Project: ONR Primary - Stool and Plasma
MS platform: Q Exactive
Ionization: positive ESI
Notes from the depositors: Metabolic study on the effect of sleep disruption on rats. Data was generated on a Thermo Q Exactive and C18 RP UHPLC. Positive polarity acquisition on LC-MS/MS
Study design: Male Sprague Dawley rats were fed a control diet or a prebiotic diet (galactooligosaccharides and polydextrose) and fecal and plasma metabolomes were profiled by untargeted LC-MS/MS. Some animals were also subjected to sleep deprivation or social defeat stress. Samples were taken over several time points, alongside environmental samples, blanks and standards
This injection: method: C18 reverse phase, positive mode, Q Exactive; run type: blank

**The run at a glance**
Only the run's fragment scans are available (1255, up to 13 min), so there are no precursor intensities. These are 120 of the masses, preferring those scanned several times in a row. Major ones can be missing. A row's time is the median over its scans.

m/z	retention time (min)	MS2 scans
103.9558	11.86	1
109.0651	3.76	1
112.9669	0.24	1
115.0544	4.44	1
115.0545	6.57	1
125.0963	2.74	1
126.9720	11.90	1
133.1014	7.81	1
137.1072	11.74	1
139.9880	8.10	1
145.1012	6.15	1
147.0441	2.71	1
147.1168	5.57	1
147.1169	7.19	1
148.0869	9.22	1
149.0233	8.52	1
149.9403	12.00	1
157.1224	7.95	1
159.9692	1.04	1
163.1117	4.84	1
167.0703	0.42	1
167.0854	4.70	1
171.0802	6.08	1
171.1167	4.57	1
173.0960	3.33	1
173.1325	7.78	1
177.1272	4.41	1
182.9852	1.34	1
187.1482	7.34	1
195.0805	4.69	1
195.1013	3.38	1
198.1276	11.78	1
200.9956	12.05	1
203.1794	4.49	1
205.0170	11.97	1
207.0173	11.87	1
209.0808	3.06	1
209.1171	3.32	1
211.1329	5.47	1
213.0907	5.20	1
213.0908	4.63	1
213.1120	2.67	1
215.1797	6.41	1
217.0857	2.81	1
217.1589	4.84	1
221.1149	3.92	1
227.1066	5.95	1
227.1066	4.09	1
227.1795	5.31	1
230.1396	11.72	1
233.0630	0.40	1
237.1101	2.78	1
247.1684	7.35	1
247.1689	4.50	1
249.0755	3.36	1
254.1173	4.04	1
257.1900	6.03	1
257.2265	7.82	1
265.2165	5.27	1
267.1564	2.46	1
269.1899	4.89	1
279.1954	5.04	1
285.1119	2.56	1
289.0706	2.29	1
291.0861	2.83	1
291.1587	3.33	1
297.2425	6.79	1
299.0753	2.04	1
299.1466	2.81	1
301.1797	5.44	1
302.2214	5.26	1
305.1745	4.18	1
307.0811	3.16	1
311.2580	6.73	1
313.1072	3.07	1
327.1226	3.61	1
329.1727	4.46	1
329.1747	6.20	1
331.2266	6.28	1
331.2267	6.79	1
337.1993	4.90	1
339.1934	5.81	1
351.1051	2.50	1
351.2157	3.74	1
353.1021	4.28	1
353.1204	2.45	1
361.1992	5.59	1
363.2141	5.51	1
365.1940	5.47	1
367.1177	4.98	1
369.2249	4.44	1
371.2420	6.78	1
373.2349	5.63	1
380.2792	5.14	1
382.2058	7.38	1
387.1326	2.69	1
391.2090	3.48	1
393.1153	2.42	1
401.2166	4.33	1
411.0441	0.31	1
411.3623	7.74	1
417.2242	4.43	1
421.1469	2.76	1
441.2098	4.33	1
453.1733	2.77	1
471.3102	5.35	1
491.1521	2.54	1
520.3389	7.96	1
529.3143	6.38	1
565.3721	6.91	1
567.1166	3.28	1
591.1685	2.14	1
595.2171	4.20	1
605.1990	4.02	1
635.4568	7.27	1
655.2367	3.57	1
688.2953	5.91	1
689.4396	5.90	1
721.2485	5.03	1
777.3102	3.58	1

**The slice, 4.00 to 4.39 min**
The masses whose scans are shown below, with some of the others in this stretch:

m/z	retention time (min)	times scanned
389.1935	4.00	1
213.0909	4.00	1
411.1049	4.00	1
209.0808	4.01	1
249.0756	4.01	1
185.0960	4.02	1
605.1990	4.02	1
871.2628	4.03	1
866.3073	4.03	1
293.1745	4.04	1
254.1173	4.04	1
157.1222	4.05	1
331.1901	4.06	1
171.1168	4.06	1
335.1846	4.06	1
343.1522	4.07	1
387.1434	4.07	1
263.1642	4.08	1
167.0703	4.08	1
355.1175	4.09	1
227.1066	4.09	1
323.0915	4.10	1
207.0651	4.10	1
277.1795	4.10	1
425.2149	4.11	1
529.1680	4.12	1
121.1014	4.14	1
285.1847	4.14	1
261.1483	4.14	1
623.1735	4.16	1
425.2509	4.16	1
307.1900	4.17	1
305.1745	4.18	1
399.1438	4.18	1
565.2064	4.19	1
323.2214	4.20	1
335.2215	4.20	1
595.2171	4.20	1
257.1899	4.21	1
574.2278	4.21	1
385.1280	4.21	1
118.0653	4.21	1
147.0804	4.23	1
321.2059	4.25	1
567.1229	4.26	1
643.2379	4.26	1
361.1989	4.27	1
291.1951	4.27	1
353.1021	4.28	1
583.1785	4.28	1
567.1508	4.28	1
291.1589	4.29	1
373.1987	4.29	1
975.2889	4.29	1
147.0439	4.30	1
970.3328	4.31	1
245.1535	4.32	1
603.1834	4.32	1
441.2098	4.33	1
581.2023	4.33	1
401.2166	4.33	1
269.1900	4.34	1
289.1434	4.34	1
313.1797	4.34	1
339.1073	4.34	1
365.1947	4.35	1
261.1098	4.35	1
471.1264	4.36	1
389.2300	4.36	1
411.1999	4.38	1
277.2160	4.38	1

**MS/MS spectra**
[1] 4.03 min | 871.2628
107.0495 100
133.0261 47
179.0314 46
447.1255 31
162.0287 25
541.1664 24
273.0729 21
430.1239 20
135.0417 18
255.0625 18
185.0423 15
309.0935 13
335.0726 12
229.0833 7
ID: Ion formula probably C40H48NaO20+. (p = 0.51).
Annotated peaks:
- 447.1255: C20H24NaO10+
- 430.1239: C20H23NaO9+•
- 273.0729: C13H14NaO5+
- 255.0625: C13H12NaO4+
- 229.0833: C12H14NaO3+
- 185.0423: C6H10NaO5+
- 179.0314: C7H8NaO4+
- 162.0287: C7H7NaO3+•
- 135.0417: C6H8NaO2+
- 133.0261: C6H6NaO2+
- 107.0495: C7H7O+

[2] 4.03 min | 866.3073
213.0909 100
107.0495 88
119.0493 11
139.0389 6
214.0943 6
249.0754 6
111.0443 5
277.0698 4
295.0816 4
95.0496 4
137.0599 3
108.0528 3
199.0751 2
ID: Low-mass fragments fit 139.0389 C7H7O3+, 107.0495 C7H7O+. Formula: undetermined. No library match.

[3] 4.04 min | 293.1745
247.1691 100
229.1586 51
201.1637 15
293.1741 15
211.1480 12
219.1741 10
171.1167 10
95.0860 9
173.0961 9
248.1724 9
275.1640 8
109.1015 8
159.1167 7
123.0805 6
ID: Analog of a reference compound (CC(C(=O)O)=C1CCC2(C)CCC(O)C(C)C2C1=O); mass difference +26.0157, +C2H2. 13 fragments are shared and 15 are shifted. Likely C17H24O4, observed as [M+H]+. Suggests C2H2 more (two carbons and a double bond). The scaffold is a hypothesis.
Annotated peaks:
- 293.1741: precursor
- 275.1640: C17H23O3+ (loss of H2O)
- 247.1691: C16H23O2+ (loss of CH2O2)
- 229.1586: C16H21O+ (loss of CH2O2 + H2O)
- 219.1741: C15H23O+ (loss of C2H2O3)
- 211.1480: C16H19+
- 201.1637: C15H21+ (loss of C2H4O4)
- 173.0961: C12H13O+
- 171.1167: C13H15+
- 159.1167: C12H15+
- 123.0805: C8H11O+
- 109.1015: C8H13+
- 95.0860: C7H11+

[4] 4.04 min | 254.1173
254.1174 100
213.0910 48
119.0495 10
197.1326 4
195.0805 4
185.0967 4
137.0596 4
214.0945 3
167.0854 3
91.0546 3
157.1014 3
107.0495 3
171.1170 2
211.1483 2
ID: Composition C16H16NO2+; not identified further. (p = 0.99).
Annotated peaks:
- 254.1174: precursor
- 213.0910: C14H13O2+ (loss of C2H3N)
- 195.0805: C14H11O+ (loss of C2H5NO)
- 185.0967: C13H13O+ (loss of C3H3NO)
- 171.1170: C13H15+ (loss of C3HNO2)
- 167.0854: C13H11+ (loss of C3H5NO2)
- 157.1014: C12H13+ (loss of C4H3NO2)
- 137.0596: C8H9O2+
- 119.0495: C8H7O+
- 107.0495: C7H7O+
- 91.0546: C7H7+

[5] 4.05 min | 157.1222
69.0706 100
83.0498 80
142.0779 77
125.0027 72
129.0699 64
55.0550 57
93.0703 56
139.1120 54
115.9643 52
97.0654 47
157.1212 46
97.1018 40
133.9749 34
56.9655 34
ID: Likely formula C9H16O2 ([M+H]+, ion C9H17O2+). (p = 0.72).
Annotated peaks:
- 157.1212: precursor
- 139.1120: C9H15O+ (loss of H2O)
- 97.1018: C7H13+ (loss of C2H4O2)
- 97.0654: C6H9O+ (loss of C3H8O)
- 93.0703: C7H9+
- 83.0498: C5H7O+ (loss of C4H10O)
- 69.0706: C5H9+ (loss of C4H8O2)
- 55.0550: C4H7+

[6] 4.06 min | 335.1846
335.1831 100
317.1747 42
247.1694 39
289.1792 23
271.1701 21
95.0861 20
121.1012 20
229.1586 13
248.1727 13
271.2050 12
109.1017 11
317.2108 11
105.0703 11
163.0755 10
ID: Mass differences fit H2O to 317.1747, CH2O2 to 289.1792, CH2O2 + H2O to 271.1701. Low-mass fragments fit 121.1012 C9H13+, 109.1017 C8H13+, 105.0703 C8H9+, 95.0861 C7H11+. Formula: undetermined. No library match.

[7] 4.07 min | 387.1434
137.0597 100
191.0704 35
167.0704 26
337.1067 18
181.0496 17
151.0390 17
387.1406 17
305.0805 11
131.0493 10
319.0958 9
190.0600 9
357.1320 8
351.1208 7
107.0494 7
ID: Composition C21H23O7+; not identified further. (p = 1.00).
Annotated peaks:
- 387.1406: precursor
- 337.1067: C20H17O5+
- 305.0805: C19H13O4+
- 191.0704: C11H11O3+
- 181.0496: C9H9O4+
- 167.0704: C9H11O3+
- 151.0390: C8H7O3+
- 137.0597: C8H9O2+
- 131.0493: C9H7O+
- 107.0494: C7H7O+

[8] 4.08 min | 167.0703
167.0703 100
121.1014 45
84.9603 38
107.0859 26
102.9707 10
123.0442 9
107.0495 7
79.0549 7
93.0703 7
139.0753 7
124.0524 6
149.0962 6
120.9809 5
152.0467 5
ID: Composition C9H11O3+; not identified further.

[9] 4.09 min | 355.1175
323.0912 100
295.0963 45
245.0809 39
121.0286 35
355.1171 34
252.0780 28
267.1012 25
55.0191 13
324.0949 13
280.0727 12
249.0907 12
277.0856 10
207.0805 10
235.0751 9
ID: Likely formula C20H18O6 ([M+H]+, ion C20H19O6+). (p = 0.75).
Candidates for C20H18O6 [M+H]+, with the chance of each:
- 0.08 COC1=C(c2ccc(O)cc2)C2(CO2)C(OC)(c2ccc(O)cc2)C1=O
- 0.03 3-Hydroxyterphenyllin, COc1cc(-c2ccc(O)cc2)c(OC)c(O)c1-c1ccc(O)c(O)c1
- 0.89 other
Annotated peaks:
- 355.1171: precursor
- 323.0912: C19H15O5+ (loss of CH4O)
- 295.0963: C18H15O4+ (loss of C2H4O2)
- 280.0727: C17H12O4+•
- 277.0856: C18H13O3+ (loss of C2H6O3)
- 267.1012: C17H15O3+ (loss of C3H4O3)
- 252.0780: C16H12O3+•
- 249.0907: C17H13O2+
- 245.0809: C14H13O4+
- 235.0751: C16H11O2+
- 207.0805: C15H11O+
- 121.0286: C7H5O2+

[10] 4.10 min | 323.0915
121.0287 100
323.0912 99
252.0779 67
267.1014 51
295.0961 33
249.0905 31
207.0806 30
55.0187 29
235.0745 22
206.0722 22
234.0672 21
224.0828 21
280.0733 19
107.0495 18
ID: Composition C19H15O5+; not identified further. (p = 0.99).
Annotated peaks:
- 323.0912: precursor
- 295.0961: C18H15O4+ (loss of CO)
- 280.0733: C17H12O4+•
- 267.1014: C17H15O3+ (loss of C2O2)
- 252.0779: C16H12O3+•
- 249.0905: C17H13O2+ (loss of C2H2O3)
- 234.0672: C16H10O2+•
- 224.0828: C15H12O2+•
- 207.0806: C15H11O+
- 206.0722: C15H10O+•
- 121.0287: C7H5O2+
- 107.0495: C7H7O+
- 55.0187: C3H3O+

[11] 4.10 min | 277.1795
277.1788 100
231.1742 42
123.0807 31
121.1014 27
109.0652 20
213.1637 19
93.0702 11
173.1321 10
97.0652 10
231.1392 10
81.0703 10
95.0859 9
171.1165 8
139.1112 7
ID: Level 3: related to the [M+H-H2O]+ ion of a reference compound, C=C1CCC2C(C)(C(=O)O)CCCC2(C)C1CCC(=CCO)CO, with -C3H6 (-42.0470 Da). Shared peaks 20, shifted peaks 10. That gives C17H25O3+. The formula is firmer than the structure.
Annotated peaks:
- 277.1788: precursor
- 231.1742: C16H23O+ (loss of CH2O2)
- 213.1637: C16H21+ (loss of CH2O2 + H2O)
- 173.1321: C13H17+
- 171.1165: C13H15+
- 123.0807: C8H11O+
- 121.1014: C9H13+
- 109.0652: C7H9O+
- 97.0652: C6H9O+
- 95.0859: C7H11+
- 93.0702: C7H9+
- 81.0703: C6H9+

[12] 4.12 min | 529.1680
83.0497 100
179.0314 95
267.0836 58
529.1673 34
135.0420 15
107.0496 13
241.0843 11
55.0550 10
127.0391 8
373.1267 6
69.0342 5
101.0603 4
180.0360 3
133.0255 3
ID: Ion formula probably C25H30NaO11+. (p = 0.74).
Annotated peaks:
- 529.1673: precursor
- 373.1267: C18H22NaO7+
- 267.0836: C11H16NaO6+
- 241.0843: C13H14NaO3+
- 179.0314: C7H8NaO4+
- 135.0420: C6H8NaO2+
- 127.0391: C6H7O3+
- 107.0496: C7H7O+
- 101.0603: C5H9O2+
- 83.0497: C5H7O+
- 69.0342: C4H5O+
- 55.0550: C4H7+

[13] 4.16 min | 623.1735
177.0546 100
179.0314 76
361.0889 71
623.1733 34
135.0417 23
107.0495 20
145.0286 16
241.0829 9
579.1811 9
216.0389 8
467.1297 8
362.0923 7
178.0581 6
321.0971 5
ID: Likely formula C30H32O13 ([M+Na]+, ion C30H32NaO13+). (p = 0.97).
Annotated peaks:
- 623.1733: precursor
- 361.0889: C16H18NaO8+
- 321.0971: C16H17O7+
- 241.0829: C13H14NaO3+
- 179.0314: C7H8NaO4+
- 177.0546: C10H9O3+
- 145.0286: C9H5O2+
- 135.0417: C6H8NaO2+
- 107.0495: C7H7O+

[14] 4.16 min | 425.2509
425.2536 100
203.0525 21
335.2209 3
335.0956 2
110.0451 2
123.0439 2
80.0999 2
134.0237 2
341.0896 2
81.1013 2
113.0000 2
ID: Ion formula probably C21H38NaO7+. (p = 0.71).
Candidates for C21H38O7 [M+Na]+, with the chance of each:
- 0.13 CC(C)(O)C1CCC2(C)CCCC(C)(OC3OC(CO)C(O)C(O)C3O)C2C1
- 0.08 CC(C)=CCCC(C)(OC1OC(CO)C(O)C(O)C1O)C1CCC(C)(O)C1C
- 0.79 other
Annotated peaks:
- 425.2536: precursor
- 335.2209: C18H32NaO4+ (loss of C3H6O3)
- 203.0525: C6H12NaO6+
- 123.0439: C7H7O2+

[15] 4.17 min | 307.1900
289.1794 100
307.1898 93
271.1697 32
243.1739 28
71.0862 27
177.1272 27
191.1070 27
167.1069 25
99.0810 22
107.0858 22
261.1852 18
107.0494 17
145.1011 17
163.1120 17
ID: Composition C18H27O4+; not identified further. (p = 0.98).
Annotated peaks:
- 307.1898: precursor
- 289.1794: C18H25O3+ (loss of H2O)
- 271.1697: C18H23O2+ (loss of 2 H2O)
- 261.1852: C17H25O2+ (loss of CH2O2)
- 243.1739: C17H23O+ (loss of CH2O2 + H2O)
- 191.1070: C12H15O2+
- 177.1272: C12H17O+
- 167.1069: C10H15O2+
- 163.1120: C11H15O+
- 145.1011: C11H13+
- 107.0858: C8H11+
- 107.0494: C7H7O+
- 99.0810: C6H11O+
- 71.0862: C5H11+

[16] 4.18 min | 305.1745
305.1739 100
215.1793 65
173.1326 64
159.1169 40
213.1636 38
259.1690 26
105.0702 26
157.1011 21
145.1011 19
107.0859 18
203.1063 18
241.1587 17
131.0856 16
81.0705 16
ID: Composition C18H25O4+; not identified further. May be an in-source fragment. (p = 1.00).
Annotated peaks:
- 305.1739: precursor
- 259.1690: C17H23O2+ (loss of CH2O2)
- 241.1587: C17H21O+ (loss of CH2O2 + H2O)
- 215.1793: C16H23+ (loss of C2H2O4)
- 213.1636: C16H21+ (loss of C2H4O4)
- 203.1063: C13H15O2+
- 173.1326: C13H17+
- 159.1169: C12H15+
- 157.1011: C12H13+
- 145.1011: C11H13+
- 131.0856: C10H11+
- 107.0859: C8H11+
- 105.0702: C8H9+
- 81.0705: C6H9+

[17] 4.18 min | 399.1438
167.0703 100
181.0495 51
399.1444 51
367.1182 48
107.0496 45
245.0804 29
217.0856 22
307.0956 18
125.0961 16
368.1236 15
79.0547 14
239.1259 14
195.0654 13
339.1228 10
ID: Composition C22H23O7+; not identified further. (p = 0.99).
Candidates, with the chance of each:
- 0.08 COc1cc(C=C2C(=O)OCC2Cc2cc(OC)c(O)c(OC)c2)cc(OC)c1O as [M+H-H2O]+ (in silico)
- 0.07 Ciwujiatone, COc1cc(C(=O)C2COC(c3cc(OC)c(O)c(OC)c3)C2CO)cc(OC)c1O as [M+H-2H2O]+
- 0.85 other
Annotated peaks:
- 399.1444: precursor
- 367.1182: C21H19O6+ (loss of CH4O)
- 339.1228: C20H19O5+ (loss of C2H4O2)
- 245.0804: C14H13O4+
- 217.0856: C13H13O3+
- 195.0654: C10H11O4+
- 181.0495: C9H9O4+
- 167.0703: C9H11O3+
- 125.0961: C8H13O+
- 107.0496: C7H7O+
- 79.0547: C6H7+

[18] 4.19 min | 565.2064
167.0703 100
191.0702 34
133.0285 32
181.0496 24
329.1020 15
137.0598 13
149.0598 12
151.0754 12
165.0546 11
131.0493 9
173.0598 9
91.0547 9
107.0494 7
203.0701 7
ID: Composition C31H33O10+; not identified further. (p = 0.93).
Annotated peaks:
- 329.1020: C18H17O6+
- 203.0701: C12H11O3+
- 191.0702: C11H11O3+
- 181.0496: C9H9O4+
- 173.0598: C11H9O2+
- 167.0703: C9H11O3+
- 165.0546: C9H9O3+
- 151.0754: C9H11O2+
- 149.0598: C9H9O2+
- 137.0598: C8H9O2+
- 133.0285: C8H5O2+
- 131.0493: C9H7O+
- 107.0494: C7H7O+
- 91.0547: C7H7+

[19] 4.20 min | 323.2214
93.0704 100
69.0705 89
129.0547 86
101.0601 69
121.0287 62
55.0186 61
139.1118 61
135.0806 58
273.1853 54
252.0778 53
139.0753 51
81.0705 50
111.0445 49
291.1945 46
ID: Composition C19H31O4+; not identified further. (p = 0.99).
Annotated peaks:
- 273.1853: C18H25O2+
- 139.1118: C9H15O+
- 139.0753: C8H11O2+
- 135.0806: C9H11O+
- 129.0547: C6H9O3+
- 121.0287: C7H5O2+
- 111.0445: C6H7O2+
- 101.0601: C5H9O2+
- 93.0704: C7H9+
- 81.0705: C6H9+
- 69.0705: C5H9+
- 55.0186: C3H3O+

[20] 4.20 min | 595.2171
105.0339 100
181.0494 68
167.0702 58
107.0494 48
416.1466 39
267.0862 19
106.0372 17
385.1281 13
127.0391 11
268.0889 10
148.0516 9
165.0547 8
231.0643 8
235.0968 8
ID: Low-mass fragments fit 127.0391 C6H7O3+, 107.0494 C7H7O+. Formula: undetermined. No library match.

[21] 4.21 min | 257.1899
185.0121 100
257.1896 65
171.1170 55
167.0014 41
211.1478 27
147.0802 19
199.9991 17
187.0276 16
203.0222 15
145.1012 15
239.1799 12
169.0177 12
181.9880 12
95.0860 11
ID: Composition C18H25O+; not identified further.

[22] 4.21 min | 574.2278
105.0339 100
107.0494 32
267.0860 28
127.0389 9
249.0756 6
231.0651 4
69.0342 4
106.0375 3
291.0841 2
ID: Likely formula C29H32O11 ([M+NH4]+, ion C29H36NO11+). (p = 0.87).
Annotated peaks:
- 267.0860: C13H15O6+
- 249.0756: C13H13O5+
- 231.0651: C13H11O4+
- 127.0389: C6H7O3+
- 107.0494: C7H7O+
- 105.0339: C7H5O+

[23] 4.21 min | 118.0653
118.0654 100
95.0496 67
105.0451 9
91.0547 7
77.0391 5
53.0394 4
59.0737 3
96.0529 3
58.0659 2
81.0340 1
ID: Ion formula probably C8H8N+.

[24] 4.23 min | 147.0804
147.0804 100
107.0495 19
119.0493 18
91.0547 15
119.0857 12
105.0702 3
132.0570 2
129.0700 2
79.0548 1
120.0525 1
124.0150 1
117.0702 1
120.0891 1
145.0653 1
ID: Composition C10H11O+; not identified further. (p = 1.00). Likely class: Benzene and substituted derivatives.
Annotated peaks:
- 147.0804: precursor
- 132.0570: C9H8O+•
- 129.0700: C10H9+ (loss of H2O)
- 119.0857: C9H11+ (loss of CO)
- 119.0493: C8H7O+ (loss of C2H4)
- 107.0495: C7H7O+ (loss of C3H4)
- 105.0702: C8H9+ (loss of C2H2O)
- 91.0547: C7H7+ (loss of C3H4O)
- 79.0548: C6H7+ (loss of C4H4O)

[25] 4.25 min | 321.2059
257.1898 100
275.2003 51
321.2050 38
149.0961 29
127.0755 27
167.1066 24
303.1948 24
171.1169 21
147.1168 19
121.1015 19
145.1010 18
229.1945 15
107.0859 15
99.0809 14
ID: Likely formula C19H28O4 ([M+H]+, ion C19H29O4+). (p = 0.70).
Annotated peaks:
- 321.2050: precursor
- 275.2003: C18H27O2+ (loss of CH2O2)
- 257.1898: C18H25O+ (loss of CH2O2 + H2O)
- 229.1945: C17H25+ (loss of C2H4O4)
- 171.1169: C13H15+
- 167.1066: C10H15O2+
- 149.0961: C10H13O+
- 147.1168: C11H15+
- 145.1010: C11H13+
- 127.0755: C7H11O2+
- 121.1015: C9H13+
- 107.0859: C8H11+
- 99.0809: C6H11O+

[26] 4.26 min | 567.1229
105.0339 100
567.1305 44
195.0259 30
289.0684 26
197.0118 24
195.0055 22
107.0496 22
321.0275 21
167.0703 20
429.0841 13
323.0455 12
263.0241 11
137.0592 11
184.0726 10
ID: Low-mass fragments fit 107.0496 C7H7O+. Formula: undetermined. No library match.

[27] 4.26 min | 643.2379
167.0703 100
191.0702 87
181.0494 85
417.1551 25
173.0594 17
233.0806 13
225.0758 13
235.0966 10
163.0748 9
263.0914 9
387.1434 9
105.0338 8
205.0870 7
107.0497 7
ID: Likely formula C33H38O13 ([M+H]+, ion C33H39O13+). (p = 0.87).
Annotated peaks:
- 417.1551: C22H25O8+
- 387.1434: C21H23O7+
- 263.0914: C14H15O5+
- 235.0966: C13H15O4+
- 233.0806: C13H13O4+
- 225.0758: C11H13O5+
- 205.0870: C12H13O3+
- 191.0702: C11H11O3+
- 181.0494: C9H9O4+
- 173.0594: C11H9O2+
- 167.0703: C9H11O3+
- 163.0748: C10H11O2+
- 107.0497: C7H7O+
- 105.0338: C7H5O+

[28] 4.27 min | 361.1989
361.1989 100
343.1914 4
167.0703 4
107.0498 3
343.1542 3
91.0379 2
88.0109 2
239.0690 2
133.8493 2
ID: Ion formula probably C19H30NaO5+. This ion alone may not settle the call.

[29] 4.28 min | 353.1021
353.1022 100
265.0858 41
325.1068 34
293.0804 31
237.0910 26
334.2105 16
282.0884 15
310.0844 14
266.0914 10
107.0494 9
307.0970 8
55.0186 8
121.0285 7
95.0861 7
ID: Composition C20H17O6+; not identified further. (p = 1.00).
Annotated peaks:
- 353.1022: precursor
- 325.1068: C19H17O5+ (loss of CO)
- 310.0844: C18H14O5+•
- 307.0970: C19H15O4+ (loss of CH2O2)
- 293.0804: C18H13O4+ (loss of C2H4O2)
- 282.0884: C17H14O4+•
- 265.0858: C17H13O3+ (loss of C3H4O3)
- 237.0910: C16H13O2+
- 121.0285: C7H5O2+
- 107.0494: C7H7O+
- 55.0186: C3H3O+

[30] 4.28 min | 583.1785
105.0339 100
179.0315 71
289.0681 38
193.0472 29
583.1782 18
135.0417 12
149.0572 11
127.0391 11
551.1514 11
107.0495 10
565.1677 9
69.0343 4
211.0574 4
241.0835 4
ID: Likely formula C28H32O12 ([M+Na]+, ion C28H32NaO12+). (p = 0.97).
Annotated peaks:
- 583.1782: precursor
- 565.1677: C28H30NaO11+ (loss of H2O)
- 551.1514: C27H28NaO11+ (loss of CH4O)
- 289.0681: C13H14NaO6+
- 211.0574: C8H12NaO5+
- 193.0472: C8H10NaO4+
- 179.0315: C7H8NaO4+
- 149.0572: C7H10NaO2+
- 135.0417: C6H8NaO2+
- 127.0391: C6H7O3+
- 107.0495: C7H7O+
- 105.0339: C7H5O+
- 69.0343: C4H5O+

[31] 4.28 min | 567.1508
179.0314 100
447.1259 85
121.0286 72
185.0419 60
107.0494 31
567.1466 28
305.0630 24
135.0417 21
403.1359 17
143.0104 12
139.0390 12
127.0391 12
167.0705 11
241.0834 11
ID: Low-mass fragments fit 139.0390 C7H7O3+, 127.0391 C6H7O3+, 107.0494 C7H7O+. Formula: undetermined. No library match.

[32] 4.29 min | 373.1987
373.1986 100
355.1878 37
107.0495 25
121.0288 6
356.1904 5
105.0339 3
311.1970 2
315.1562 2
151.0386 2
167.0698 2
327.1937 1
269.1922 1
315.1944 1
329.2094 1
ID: Likely formula C20H30O5 ([M+Na]+, ion C20H30NaO5+). (p = 0.90).
Annotated peaks:
- 373.1986: precursor
- 355.1878: C20H28NaO4+ (loss of H2O)
- 315.1562: C17H24NaO4+ (loss of C3H6O)
- 167.0698: C9H11O3+
- 151.0386: C8H7O3+
- 121.0288: C7H5O2+
- 107.0495: C7H7O+
- 105.0339: C7H5O+

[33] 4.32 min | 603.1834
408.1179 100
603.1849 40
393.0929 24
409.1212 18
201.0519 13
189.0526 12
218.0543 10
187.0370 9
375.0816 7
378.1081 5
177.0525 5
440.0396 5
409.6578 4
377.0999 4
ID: Likely formula C31H32O11 ([M+Na]+, ion C31H32NaO11+). (p = 0.98).
Candidates for C31H32O11 [M+Na]+, with the chance of each:
- 0.16 COc1cc(C(=O)C(CO)Oc2c(OC)cc(C3Oc4c(OC)cc(C=CC=O)cc4C3CO)cc2OC)ccc1O (in silico)
- 0.84 other
Annotated peaks:
- 603.1849: precursor
- 408.1179: C21H21NaO7+•
- 377.0999: C20H18NaO6+
- 201.0519: C10H10NaO3+
- 189.0526: C9H10NaO3+
- 187.0370: C9H8NaO3+
- 177.0525: C8H10NaO3+

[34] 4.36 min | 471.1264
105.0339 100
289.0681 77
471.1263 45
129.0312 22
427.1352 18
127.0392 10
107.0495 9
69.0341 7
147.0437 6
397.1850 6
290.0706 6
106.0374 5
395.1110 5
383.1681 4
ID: Likely formula C22H24O10 ([M+Na]+, ion C22H24NaO10+). (p = 0.97).
Annotated peaks:
- 471.1263: precursor
- 395.1110: C20H20NaO7+ (loss of C2H4O3)
- 289.0681: C13H14NaO6+
- 147.0437: C9H7O2+
- 129.0312: C7H6NaO+
- 127.0392: C6H7O3+
- 107.0495: C7H7O+
- 105.0339: C7H5O+
- 69.0341: C4H5O+

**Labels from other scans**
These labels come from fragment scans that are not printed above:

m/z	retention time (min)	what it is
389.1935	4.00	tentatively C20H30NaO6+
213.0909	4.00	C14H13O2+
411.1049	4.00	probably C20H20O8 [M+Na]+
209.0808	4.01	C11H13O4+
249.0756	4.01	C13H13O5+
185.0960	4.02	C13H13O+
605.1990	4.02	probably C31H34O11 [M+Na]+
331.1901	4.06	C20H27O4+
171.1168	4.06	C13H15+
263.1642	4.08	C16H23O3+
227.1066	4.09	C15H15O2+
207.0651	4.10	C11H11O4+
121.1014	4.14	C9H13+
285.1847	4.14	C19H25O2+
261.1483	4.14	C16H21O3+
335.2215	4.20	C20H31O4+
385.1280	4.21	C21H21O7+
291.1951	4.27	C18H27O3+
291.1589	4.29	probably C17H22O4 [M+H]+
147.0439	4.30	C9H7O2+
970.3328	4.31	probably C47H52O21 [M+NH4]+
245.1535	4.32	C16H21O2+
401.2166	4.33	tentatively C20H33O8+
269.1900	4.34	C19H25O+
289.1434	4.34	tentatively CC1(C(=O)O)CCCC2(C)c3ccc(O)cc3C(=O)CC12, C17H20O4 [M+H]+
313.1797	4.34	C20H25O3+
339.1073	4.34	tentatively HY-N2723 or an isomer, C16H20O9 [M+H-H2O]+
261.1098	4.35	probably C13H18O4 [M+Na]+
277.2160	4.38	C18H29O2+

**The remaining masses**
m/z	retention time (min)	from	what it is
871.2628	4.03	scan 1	tentatively C40H48NaO20+
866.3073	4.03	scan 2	unlabelled
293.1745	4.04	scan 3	probably C17H24O4 [M+H]+
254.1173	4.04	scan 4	C16H16NO2+
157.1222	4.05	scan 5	probably C9H16O2 [M+H]+
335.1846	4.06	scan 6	unlabelled
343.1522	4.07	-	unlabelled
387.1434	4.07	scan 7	C21H23O7+
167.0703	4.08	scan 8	probably C9H11O3+
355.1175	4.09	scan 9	probably C20H18O6 [M+H]+
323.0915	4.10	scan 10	C19H15O5+
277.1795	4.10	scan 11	C17H25O3+
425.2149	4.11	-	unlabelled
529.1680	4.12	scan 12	tentatively C25H30NaO11+
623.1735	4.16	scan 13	probably C30H32O13 [M+Na]+
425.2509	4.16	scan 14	tentatively C21H38NaO7+
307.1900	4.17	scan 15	C18H27O4+
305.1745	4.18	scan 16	C18H25O4+
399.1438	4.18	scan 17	C22H23O7+
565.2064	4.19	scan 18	C31H33O10+
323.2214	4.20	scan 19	C19H31O4+
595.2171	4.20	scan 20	unlabelled
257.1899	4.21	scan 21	probably C18H25O+
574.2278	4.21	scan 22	probably C29H32O11 [M+NH4]+
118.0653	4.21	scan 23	tentatively C8H8N+
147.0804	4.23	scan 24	C10H11O+
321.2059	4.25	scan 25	probably C19H28O4 [M+H]+
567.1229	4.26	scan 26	unlabelled
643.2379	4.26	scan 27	probably C33H38O13 [M+H]+
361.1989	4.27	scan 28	tentatively C19H30NaO5+
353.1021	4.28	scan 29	C20H17O6+
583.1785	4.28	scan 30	probably C28H32O12 [M+Na]+
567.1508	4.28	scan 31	unlabelled
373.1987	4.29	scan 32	probably C20H30O5 [M+Na]+
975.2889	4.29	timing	probably [M+Na]+ of the molecule that gives 970.3328 (C47H52O21)
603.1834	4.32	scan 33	probably C31H32O11 [M+Na]+
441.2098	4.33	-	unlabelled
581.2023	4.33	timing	probably [M+H]+ of the molecule that gives 603.1834 (C31H32O11)
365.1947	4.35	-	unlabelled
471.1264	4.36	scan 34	probably C22H24O10 [M+Na]+
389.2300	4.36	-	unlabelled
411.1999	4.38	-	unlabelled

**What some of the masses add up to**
- At 4.31 min, 2 masses probably come from one molecule, C47H52O21: 970.3328 [M+NH4]+ and 975.2889 [M+Na]+.
- At 4.32 min, 2 masses probably come from one molecule, C31H32O11: 603.1834 [M+Na]+ and 581.2023 [M+H]+.